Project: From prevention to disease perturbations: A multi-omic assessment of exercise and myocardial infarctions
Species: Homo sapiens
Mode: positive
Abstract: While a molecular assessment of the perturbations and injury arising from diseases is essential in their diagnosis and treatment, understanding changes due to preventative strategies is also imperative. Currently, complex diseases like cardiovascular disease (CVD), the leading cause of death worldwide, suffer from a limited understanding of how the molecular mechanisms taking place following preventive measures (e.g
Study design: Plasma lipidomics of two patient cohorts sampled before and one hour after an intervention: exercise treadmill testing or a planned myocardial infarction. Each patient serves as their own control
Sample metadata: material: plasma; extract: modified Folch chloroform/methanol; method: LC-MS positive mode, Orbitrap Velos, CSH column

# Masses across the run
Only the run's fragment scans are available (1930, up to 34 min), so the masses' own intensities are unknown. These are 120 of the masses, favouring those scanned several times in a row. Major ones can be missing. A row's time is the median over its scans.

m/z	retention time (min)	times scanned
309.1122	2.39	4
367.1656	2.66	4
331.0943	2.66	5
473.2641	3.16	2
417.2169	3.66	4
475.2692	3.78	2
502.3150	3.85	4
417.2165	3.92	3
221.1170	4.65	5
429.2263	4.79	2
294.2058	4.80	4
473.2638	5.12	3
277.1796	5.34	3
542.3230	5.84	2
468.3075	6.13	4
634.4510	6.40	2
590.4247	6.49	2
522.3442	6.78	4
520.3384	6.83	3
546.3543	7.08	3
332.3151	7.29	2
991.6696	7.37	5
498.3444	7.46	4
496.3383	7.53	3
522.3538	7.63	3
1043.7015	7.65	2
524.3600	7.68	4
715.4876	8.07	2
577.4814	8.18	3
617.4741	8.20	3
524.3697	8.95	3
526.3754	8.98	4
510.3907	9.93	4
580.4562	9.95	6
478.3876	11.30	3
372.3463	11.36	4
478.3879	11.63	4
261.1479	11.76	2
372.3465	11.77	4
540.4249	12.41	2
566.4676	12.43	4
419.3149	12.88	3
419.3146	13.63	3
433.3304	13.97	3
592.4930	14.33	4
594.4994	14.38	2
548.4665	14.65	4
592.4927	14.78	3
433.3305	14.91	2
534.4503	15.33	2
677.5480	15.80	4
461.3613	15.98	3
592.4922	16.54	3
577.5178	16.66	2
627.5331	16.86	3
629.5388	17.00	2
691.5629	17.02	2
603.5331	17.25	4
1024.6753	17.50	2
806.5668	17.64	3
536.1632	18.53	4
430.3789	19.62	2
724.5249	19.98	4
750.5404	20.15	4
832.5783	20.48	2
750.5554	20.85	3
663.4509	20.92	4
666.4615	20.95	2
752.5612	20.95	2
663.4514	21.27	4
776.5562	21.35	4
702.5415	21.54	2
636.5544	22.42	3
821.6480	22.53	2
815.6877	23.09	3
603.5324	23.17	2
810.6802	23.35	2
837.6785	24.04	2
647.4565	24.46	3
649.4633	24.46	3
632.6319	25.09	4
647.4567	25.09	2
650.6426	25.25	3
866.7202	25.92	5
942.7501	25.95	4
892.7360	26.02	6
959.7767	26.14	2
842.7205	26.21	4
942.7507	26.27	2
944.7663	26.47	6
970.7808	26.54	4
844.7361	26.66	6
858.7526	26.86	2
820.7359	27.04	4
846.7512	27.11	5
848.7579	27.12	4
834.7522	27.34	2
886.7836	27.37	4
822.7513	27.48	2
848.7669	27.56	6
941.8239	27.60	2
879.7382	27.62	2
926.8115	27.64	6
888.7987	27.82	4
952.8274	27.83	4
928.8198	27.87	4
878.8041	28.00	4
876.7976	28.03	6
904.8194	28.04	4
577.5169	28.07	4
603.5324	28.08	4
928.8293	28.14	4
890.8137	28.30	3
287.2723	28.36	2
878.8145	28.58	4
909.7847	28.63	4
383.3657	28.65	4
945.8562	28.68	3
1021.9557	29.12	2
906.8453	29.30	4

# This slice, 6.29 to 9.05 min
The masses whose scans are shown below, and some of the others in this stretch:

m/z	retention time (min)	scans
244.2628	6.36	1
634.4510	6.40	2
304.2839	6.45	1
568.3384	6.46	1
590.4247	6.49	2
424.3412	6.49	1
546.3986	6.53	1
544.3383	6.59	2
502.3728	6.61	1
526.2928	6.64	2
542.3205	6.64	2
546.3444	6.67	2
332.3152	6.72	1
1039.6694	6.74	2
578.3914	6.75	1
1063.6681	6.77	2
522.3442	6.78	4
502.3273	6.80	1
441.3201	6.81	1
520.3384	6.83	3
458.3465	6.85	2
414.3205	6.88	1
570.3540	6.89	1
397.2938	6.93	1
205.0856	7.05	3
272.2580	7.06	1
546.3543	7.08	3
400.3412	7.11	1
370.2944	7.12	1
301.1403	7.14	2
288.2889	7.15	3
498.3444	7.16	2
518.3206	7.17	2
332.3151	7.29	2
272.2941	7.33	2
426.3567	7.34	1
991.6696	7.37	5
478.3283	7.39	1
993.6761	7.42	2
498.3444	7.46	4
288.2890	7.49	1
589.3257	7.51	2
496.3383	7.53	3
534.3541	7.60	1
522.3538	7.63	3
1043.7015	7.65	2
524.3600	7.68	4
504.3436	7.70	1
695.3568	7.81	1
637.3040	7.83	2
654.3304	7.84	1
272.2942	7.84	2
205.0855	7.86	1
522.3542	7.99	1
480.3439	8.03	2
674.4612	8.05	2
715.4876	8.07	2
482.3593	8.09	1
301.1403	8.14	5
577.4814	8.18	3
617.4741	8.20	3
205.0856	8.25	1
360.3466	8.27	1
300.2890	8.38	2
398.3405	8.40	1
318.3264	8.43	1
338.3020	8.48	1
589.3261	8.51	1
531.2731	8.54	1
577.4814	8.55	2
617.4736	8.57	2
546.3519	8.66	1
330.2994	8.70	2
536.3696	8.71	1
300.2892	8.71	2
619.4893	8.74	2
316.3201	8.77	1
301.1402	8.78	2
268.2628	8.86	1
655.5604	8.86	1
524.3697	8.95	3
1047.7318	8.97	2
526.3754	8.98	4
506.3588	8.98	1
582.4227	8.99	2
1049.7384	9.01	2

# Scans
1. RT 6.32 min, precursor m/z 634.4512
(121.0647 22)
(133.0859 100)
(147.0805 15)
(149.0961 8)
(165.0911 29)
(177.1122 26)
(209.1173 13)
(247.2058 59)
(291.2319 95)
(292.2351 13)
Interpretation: Tentatively Nonoxynol-9, CCCCCCCCCc1ccc(OCCOCCOCCOCCOCCOCCOCCOCCOCCO)cc1 (C33H60O10, [M+NH4]+). Estimated probability 0.53.
Peaks:
- 291.2319 C19H31O2+
- 247.2058 C17H27O+
- 209.1173 C12H17O3+
- 177.1122 C8H17O4+
- 165.0911 C10H13O2+
- 149.0961 C10H13O+
- 147.0805 C10H11O+
- 133.0859 C6H13O3+
- 121.0647 C8H9O+
Candidates for C33H60O10 [M+NH4]+, with the chance of each:
- Nonoxynol-9, CCCCCCCCCc1ccc(OCCOCCOCCOCCOCCOCCOCCOCCOCCO)cc1: 0.53
- CCC(C)CCC(CC)c1ccc(OCCOCCOCCOCCOCCOCCOCCOCCOCCO)cc1: 0.07
- CCC(C)CC(C)(CC)c1ccc(OCCOCCOCCOCCOCCOCCOCCOCCOCCO)cc1: 0.06
- CCCCCCC(C)(C)c1ccc(OCCOCCOCCOCCOCCOCCOCCOCCOCCO)cc1: 0.05
- something else: 0.29

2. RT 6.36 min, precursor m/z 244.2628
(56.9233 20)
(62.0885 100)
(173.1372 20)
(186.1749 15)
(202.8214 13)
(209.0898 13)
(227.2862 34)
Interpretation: Best ion formula, uncertain: C15H34NO+. Much of the strong signal is not assigned to this ion.

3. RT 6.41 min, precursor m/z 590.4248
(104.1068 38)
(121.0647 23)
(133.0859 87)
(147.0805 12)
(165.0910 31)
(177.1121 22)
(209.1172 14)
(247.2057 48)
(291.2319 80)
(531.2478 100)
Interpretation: The ion is C31H60NO9+. Estimated probability 0.98.
Peaks:
- 291.2319 C19H31O2+
- 247.2057 C17H27O+
- 209.1172 C12H17O3+
- 165.0910 C10H13O2+
- 147.0805 C10H11O+
- 121.0647 C8H9O+

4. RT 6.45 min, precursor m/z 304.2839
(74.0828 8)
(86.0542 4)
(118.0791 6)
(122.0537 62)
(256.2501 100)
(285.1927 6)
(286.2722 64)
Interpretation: Best ion formula, uncertain: C17H38NO3+. Much of the strong signal is not assigned to this ion.

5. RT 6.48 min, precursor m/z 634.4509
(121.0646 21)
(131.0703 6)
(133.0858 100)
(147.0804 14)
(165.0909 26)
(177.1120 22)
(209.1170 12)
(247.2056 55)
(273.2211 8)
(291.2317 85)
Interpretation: Tentatively Nonoxynol-9, CCCCCCCCCc1ccc(OCCOCCOCCOCCOCCOCCOCCOCCOCCO)cc1 (C33H60O10, [M+NH4]+). Estimated probability 0.52.
Peaks:
- 291.2317 C19H31O2+
- 273.2211 C19H29O+
- 247.2056 C17H27O+
- 209.1170 C12H17O3+
- 177.1120 C8H17O4+
- 165.0909 C10H13O2+
- 147.0804 C10H11O+
- 133.0858 C6H13O3+
- 131.0703 C6H11O3+
- 121.0646 C8H9O+
Candidates for C33H60O10 [M+NH4]+, with the chance of each:
- Nonoxynol-9, CCCCCCCCCc1ccc(OCCOCCOCCOCCOCCOCCOCCOCCOCCO)cc1: 0.52
- CCC(C)CCC(CC)c1ccc(OCCOCCOCCOCCOCCOCCOCCOCCOCCO)cc1: 0.07
- CCC(C)CC(C)(CC)c1ccc(OCCOCCOCCOCCOCCOCCOCCOCCOCCO)cc1: 0.06
- CCCCCCC(C)(C)c1ccc(OCCOCCOCCOCCOCCOCCOCCOCCOCCO)cc1: 0.05
- something else: 0.30

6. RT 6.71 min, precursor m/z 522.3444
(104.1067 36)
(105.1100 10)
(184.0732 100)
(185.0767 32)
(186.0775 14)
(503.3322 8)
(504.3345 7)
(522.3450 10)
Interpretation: Probably LPC 18:2, C26H50NO7P, as [M+H]+. What was isolated is the M+2 isotope of that ion. Estimated probability 0.74.

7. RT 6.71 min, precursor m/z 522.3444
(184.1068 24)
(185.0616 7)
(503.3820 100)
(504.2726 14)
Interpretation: Best ion formula, uncertain: C26H51NO7P+. What was isolated is the M+2 isotope of that ion.

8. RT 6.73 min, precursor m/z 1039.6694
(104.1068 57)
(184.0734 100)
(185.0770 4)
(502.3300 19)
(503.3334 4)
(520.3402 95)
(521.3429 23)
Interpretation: Best ion formula, uncertain: C52H101N2O14P2+. Estimated probability 0.84. Class: Glycerophospholipids.
Peaks:
- 184.0734 C5H15NO4P+
- 104.1068 C5H14NO+

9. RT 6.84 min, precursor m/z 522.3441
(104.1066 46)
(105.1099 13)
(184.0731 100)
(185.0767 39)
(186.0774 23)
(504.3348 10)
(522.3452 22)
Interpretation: Neutral losses: H2O to 504.3348. Small ions: 104.1066 C5H14NO+.

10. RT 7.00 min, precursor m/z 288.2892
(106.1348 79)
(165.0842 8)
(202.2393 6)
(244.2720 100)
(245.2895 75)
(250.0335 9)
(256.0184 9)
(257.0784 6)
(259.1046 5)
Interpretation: The ion is C17H38NO2+. This scan alone may not settle the call.

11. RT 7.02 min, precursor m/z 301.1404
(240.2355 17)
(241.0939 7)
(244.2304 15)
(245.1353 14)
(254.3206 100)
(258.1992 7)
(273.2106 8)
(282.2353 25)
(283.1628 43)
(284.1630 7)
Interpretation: Best ion formula, uncertain: C16H22NaO4+. This scan alone may not settle the call. Much of the strong signal is not assigned to this ion.

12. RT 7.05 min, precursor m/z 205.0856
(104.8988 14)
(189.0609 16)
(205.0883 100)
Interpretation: Best ion formula, uncertain: C12H13O3+. This scan alone may not settle the call.

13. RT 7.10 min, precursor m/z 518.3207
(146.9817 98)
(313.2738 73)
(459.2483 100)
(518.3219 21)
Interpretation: Tentatively the lipid LPC 16:0 (C24H50NO7P, [M+Na]+). Estimated probability 0.64.
Peaks:
- 518.3219 C24H50NNaO7P+ precursor
- 459.2483 C21H41NaO7P+
- 313.2738 C19H37O3+
- 146.9817 C2H5NaO4P+

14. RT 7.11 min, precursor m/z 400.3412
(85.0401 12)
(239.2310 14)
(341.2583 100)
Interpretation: The ion is C23H46NO4+. This scan alone may not settle the call.

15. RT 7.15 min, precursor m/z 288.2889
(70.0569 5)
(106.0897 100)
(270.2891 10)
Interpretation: The ion is C17H38NO2+. Much of the strong signal is not assigned to this ion.

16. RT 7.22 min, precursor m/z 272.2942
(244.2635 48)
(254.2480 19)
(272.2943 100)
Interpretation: The ion is C17H38NO+. Estimated probability 0.93.
Peaks:
- 272.2943 C17H38NO+ precursor
- 244.2635 C15H34NO+

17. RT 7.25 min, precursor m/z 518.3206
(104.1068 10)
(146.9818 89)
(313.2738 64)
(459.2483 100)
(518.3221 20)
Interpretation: Tentatively the lipid LPC 16:0 (C24H50NO7P, [M+Na]+). Estimated probability 0.64.
Peaks:
- 518.3221 C24H50NNaO7P+ precursor
- 459.2483 C21H41NaO7P+
- 313.2738 C19H37O3+
- 146.9818 C2H5NaO4P+
- 104.1068 C5H14NO+

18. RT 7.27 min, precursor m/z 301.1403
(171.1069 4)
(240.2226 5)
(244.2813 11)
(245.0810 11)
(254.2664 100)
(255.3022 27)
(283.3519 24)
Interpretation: The ion is C16H22NaO4+. This scan alone may not settle the call. Much of the strong signal is not assigned to this ion.

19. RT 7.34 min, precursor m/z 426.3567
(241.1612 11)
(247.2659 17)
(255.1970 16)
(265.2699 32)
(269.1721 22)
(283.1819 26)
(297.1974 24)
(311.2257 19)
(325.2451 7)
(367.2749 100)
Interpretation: The ion is C25H48NO4+. This scan alone may not settle the call.

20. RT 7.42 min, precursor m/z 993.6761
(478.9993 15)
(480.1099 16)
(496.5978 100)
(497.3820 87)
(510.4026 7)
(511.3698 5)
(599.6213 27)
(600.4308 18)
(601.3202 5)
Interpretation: Best ion formula, uncertain: C48H101N2O14P2+. What was isolated is the M+2 isotope of that ion. Estimated probability 0.60.

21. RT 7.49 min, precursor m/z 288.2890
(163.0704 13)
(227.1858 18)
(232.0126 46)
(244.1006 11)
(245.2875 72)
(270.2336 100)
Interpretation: Best ion formula, uncertain: C17H38NO2+.

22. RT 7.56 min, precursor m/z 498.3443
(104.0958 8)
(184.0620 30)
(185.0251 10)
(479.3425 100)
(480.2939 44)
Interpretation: Best ion formula, uncertain: C24H51NO7P+. What was isolated is the M+2 isotope of that ion.

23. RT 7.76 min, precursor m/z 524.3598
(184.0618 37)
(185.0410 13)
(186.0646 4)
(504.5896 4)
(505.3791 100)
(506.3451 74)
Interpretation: Best ion formula, uncertain: C26H53NO7P+. What was isolated is the M+2 isotope of that ion.

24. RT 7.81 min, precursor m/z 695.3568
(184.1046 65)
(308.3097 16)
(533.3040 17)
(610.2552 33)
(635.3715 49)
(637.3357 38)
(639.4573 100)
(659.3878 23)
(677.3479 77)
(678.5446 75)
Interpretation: Neutral losses: H2O to 677.3479, C6H10O5 to 533.3040.

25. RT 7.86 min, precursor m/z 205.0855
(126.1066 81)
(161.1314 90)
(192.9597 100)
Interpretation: Best ion formula, uncertain: C12H13O3+.

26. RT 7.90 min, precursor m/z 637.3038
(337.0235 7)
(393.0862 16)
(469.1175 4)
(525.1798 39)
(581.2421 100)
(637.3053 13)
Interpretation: Formula candidates: C29H49O15+, score 0.74. Top candidate: [M+H]+ of C29H48O15. Under C29H49O15+: assigned ions: 581.2421 C25H41O15+, 525.1798 C21H33O15+, 469.1175 C17H25O15+, 393.0862 C11H21O15+. Neutral losses: C4H8 to 581.2421.

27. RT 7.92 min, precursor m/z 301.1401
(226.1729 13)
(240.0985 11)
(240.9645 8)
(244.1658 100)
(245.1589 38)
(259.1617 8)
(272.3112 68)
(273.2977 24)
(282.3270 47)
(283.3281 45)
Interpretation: The ion is C16H22NaO4+. This ion alone may not settle the call. Much of the strong signal is not assigned to this ion.

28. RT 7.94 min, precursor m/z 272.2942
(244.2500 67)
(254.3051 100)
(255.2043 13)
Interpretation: The ion is C17H38NO+. This scan alone may not settle the call. Much of the strong signal is not assigned to this ion.

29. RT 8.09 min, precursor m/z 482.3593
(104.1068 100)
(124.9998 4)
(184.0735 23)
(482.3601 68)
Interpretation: Probably LPC O-16:0, C24H52NO6P, as [M+H]+. Estimated probability 0.84.
Peaks:
- 482.3601 C24H53NO6P+ precursor
- 184.0735 C5H15NO4P+
- 124.9998 C2H6O4P+
- 104.1068 C5H14NO+

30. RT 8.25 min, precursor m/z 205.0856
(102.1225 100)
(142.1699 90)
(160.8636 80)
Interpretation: Best ion formula, uncertain: C12H13O3+. This scan alone may not settle the call.

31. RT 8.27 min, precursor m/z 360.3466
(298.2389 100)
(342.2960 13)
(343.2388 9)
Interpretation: Best ion formula, uncertain: C21H46NO3+.

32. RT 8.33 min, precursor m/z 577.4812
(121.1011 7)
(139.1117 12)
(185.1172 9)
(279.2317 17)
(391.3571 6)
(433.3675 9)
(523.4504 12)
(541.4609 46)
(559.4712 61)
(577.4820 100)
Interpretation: The ion is C36H65O5+. Estimated probability 0.99.
Peaks:
- 577.4820 C36H65O5+ precursor
- 559.4712 C36H63O4+
- 541.4609 C36H61O3+
- 523.4504 C36H59O2+
- 433.3675 C28H49O3+
- 391.3571 C26H47O2+
- 279.2317 C18H31O2+
- 185.1172 C10H17O3+
- 139.1117 C9H15O+
- 121.1011 C9H13+

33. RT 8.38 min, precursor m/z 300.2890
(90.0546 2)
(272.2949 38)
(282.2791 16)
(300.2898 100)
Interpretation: Ion C18H38NO2+, likely [M+H]+ of C18H37NO2; structure open. Estimated probability 0.77.
Peaks:
- 300.2898 C18H38NO2+ precursor
- 282.2791 C18H36NO+
- 272.2949 C17H38NO+
- 90.0546 C3H8NO2+

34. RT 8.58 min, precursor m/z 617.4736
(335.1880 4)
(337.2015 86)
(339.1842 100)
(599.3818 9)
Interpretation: Best ion formula, uncertain: C36H66NaO6+. This scan alone may not settle the call.

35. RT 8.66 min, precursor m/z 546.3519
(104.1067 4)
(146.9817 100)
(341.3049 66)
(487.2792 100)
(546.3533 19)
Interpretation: Probably LPC 18:0, C26H54NO7P, as [M+Na]+. Estimated probability 0.74.
Peaks:
- 546.3533 C26H54NNaO7P+ precursor
- 487.2792 C23H45NaO7P+
- 341.3049 C21H41O3+
- 146.9817 C2H5NaO4P+
- 104.1067 C5H14NO+

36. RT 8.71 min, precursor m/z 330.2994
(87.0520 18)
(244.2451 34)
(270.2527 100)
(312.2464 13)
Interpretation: Best ion formula, uncertain: C19H40NO3+.

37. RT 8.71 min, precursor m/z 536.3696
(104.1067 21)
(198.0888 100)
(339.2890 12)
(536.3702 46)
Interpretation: Probably LPC 19:1 or its isomer PC O-19:1, C27H54NO7P, as [M+H]+. Estimated probability 0.83.
Peaks:
- 536.3702 C27H55NO7P+ precursor
- 339.2890 C21H39O3+
- 198.0888 C6H17NO4P+
- 104.1067 C5H14NO+

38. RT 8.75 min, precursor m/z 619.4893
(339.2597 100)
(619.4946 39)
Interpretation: Best ion formula, uncertain: C36H68NaO6+. This scan alone may not settle the call. Much of the strong signal is not assigned to this ion.

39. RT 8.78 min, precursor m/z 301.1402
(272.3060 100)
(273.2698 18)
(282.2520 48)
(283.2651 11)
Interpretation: Best ion formula, uncertain: C16H22NaO4+. Much of the strong signal is not assigned to this ion.

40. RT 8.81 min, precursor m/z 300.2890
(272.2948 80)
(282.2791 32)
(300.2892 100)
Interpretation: Ion C18H38NO2+, likely [M+H]+ of C18H37NO2; structure open. Estimated probability 0.79.
Peaks:
- 300.2892 C18H38NO2+ precursor
- 282.2791 C18H36NO+
- 272.2948 C17H38NO+

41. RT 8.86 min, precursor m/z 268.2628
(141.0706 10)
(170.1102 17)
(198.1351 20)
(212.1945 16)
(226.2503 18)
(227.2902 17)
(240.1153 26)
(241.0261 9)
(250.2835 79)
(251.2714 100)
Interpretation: Best ion formula, uncertain: C17H34NO+. This scan alone may not settle the call. Much of the strong signal is not assigned to this ion.

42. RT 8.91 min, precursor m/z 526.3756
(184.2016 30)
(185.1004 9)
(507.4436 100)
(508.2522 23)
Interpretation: Best ion formula, uncertain: C26H55NO7P+. What was isolated is the M+2 isotope of that ion.

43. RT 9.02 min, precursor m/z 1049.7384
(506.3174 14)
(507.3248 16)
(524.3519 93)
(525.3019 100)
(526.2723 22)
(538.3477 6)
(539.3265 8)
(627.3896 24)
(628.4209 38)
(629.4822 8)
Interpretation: Best ion formula, uncertain: C52H109N2O14P2+. What was isolated is the M+2 isotope of that ion.

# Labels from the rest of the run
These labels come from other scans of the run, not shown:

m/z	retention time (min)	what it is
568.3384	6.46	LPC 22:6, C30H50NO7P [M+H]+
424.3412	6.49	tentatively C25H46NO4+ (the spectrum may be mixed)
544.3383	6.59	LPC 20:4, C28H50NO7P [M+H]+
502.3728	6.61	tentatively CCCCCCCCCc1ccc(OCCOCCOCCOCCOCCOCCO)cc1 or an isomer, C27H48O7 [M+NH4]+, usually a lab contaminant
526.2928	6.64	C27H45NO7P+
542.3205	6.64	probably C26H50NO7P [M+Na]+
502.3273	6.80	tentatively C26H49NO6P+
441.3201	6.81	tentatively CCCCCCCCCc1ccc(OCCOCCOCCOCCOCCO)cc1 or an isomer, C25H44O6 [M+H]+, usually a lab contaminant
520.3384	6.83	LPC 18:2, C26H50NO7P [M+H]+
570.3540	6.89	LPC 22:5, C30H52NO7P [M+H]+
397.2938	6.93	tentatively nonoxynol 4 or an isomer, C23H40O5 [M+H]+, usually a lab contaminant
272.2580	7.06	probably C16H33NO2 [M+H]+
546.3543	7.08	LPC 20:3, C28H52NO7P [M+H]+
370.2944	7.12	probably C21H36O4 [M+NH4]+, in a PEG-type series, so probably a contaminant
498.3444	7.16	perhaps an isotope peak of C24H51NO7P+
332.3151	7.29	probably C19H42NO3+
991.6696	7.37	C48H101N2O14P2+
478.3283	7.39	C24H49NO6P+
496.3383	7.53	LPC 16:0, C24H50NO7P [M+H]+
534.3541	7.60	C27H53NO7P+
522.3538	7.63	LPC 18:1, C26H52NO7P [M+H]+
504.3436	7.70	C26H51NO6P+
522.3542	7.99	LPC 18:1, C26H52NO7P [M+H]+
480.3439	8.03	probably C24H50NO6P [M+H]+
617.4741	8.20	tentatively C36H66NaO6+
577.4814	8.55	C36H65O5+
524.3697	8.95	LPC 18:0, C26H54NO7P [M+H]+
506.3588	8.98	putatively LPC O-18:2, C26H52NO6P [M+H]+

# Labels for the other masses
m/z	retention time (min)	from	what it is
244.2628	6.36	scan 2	tentatively C15H34NO+ (the spectrum may be mixed)
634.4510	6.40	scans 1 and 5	tentatively Nonoxynol-9, C33H60O10 [M+NH4]+, usually a lab contaminant
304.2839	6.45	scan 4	tentatively C17H38NO3+ (the spectrum may be mixed)
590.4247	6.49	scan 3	C31H60NO9+, in a PEG-type series, so probably a contaminant
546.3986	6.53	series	likely a PEG-type polymer or detergent, one of a series 44.026 Da apart in neutral mass
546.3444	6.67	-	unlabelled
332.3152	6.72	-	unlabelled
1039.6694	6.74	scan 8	tentatively C52H101N2O14P2+
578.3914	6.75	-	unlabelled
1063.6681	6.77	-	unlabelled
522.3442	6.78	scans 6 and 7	perhaps an isotope peak of C26H51NO7P+
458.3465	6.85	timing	probably [M+NH4]+ of the molecule that gives 441.3201 (tentatively CCCCCCCCCc1ccc(OCCOCCOCCOCCOCCO)cc1 or an isomer), usually a lab contaminant
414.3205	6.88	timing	probably [M+NH4]+ of the molecule that gives 397.2938 (tentatively nonoxynol 4 or an isomer), usually a lab contaminant
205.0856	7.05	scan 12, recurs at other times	tentatively C12H13O3+ (perhaps background, or a peak's tail)
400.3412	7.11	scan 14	probably C23H46NO4+
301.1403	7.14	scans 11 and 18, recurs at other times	tentatively C16H22NaO4+ (the spectrum may be mixed) (perhaps background, or a peak's tail)
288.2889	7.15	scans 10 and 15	probably C17H38NO2+
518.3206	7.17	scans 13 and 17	tentatively LPC 16:0, C24H50NO7P [M+Na]+
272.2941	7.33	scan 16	C17H38NO+
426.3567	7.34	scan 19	probably C25H48NO4+
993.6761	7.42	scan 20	perhaps an isotope peak of C48H101N2O14P2+
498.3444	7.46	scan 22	perhaps an isotope peak of C24H51NO7P+
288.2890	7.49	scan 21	tentatively C17H38NO2+
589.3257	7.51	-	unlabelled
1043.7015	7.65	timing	probably [2M+H]+ of the molecule that gives 522.3538 (LPC 18:1)
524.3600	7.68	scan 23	perhaps an isotope peak of C26H53NO7P+
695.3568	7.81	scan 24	unlabelled
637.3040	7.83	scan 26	unlabelled
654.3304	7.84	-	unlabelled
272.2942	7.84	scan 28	probably C17H38NO+ (the spectrum may be mixed)
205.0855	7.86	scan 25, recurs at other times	tentatively C12H13O3+ (perhaps background, or a peak's tail)
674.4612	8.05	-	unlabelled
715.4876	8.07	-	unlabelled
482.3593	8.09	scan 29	likely LPC O-16:0, C24H52NO6P [M+H]+
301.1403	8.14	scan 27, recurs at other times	probably C16H22NaO4+ (the spectrum may be mixed) (perhaps background, or a peak's tail)
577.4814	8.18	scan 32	C36H65O5+
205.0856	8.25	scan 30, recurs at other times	tentatively C12H13O3+ (perhaps background, or a peak's tail)
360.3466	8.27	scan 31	tentatively C21H46NO3+
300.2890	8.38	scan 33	probably C18H37NO2 [M+H]+
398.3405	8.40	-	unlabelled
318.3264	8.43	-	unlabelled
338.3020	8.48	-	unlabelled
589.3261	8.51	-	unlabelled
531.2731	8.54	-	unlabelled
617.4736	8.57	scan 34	tentatively C36H66NaO6+
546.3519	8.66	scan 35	likely LPC 18:0, C26H54NO7P [M+Na]+
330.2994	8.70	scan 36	tentatively C19H40NO3+
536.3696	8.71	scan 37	likely LPC 19:1 or its isomer PC O-19:1, C27H54NO7P [M+H]+
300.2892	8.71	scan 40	probably C18H37NO2 [M+H]+
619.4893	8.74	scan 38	tentatively C36H68NaO6+ (the spectrum may be mixed)
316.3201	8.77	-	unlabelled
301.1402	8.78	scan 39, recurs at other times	tentatively C16H22NaO4+ (the spectrum may be mixed) (perhaps background, or a peak's tail)
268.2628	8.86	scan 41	tentatively C17H34NO+ (the spectrum may be mixed)
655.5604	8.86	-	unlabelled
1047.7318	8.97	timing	probably [2M+H]+ of the molecule that gives 524.3697 (LPC 18:0)
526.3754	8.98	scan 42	perhaps an isotope peak of C26H55NO7P+
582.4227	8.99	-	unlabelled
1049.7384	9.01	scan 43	perhaps an isotope peak of C52H109N2O14P2+

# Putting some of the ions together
- At 6.81 min, 2 masses probably come from one molecule, tentatively CCCCCCCCCc1ccc(OCCOCCOCCOCCOCCO)cc1 or an isomer (C25H44O6), usually a lab contaminant: 441.3201 [M+H]+ and 458.3465 [M+NH4]+.
- At 6.93 min, 2 masses probably come from one molecule, tentatively nonoxynol 4 or an isomer (C23H40O5), usually a lab contaminant: 397.2938 [M+H]+ and 414.3205 [M+NH4]+.
- At 7.63 min, 2 masses probably come from one molecule, LPC 18:1 (C26H52NO7P): 522.3538 [M+H]+ and 1043.7015 [2M+H]+.
- At 8.95 min, 2 masses probably come from one molecule, LPC 18:0 (C26H54NO7P): 524.3697 [M+H]+ and 1047.7318 [2M+H]+.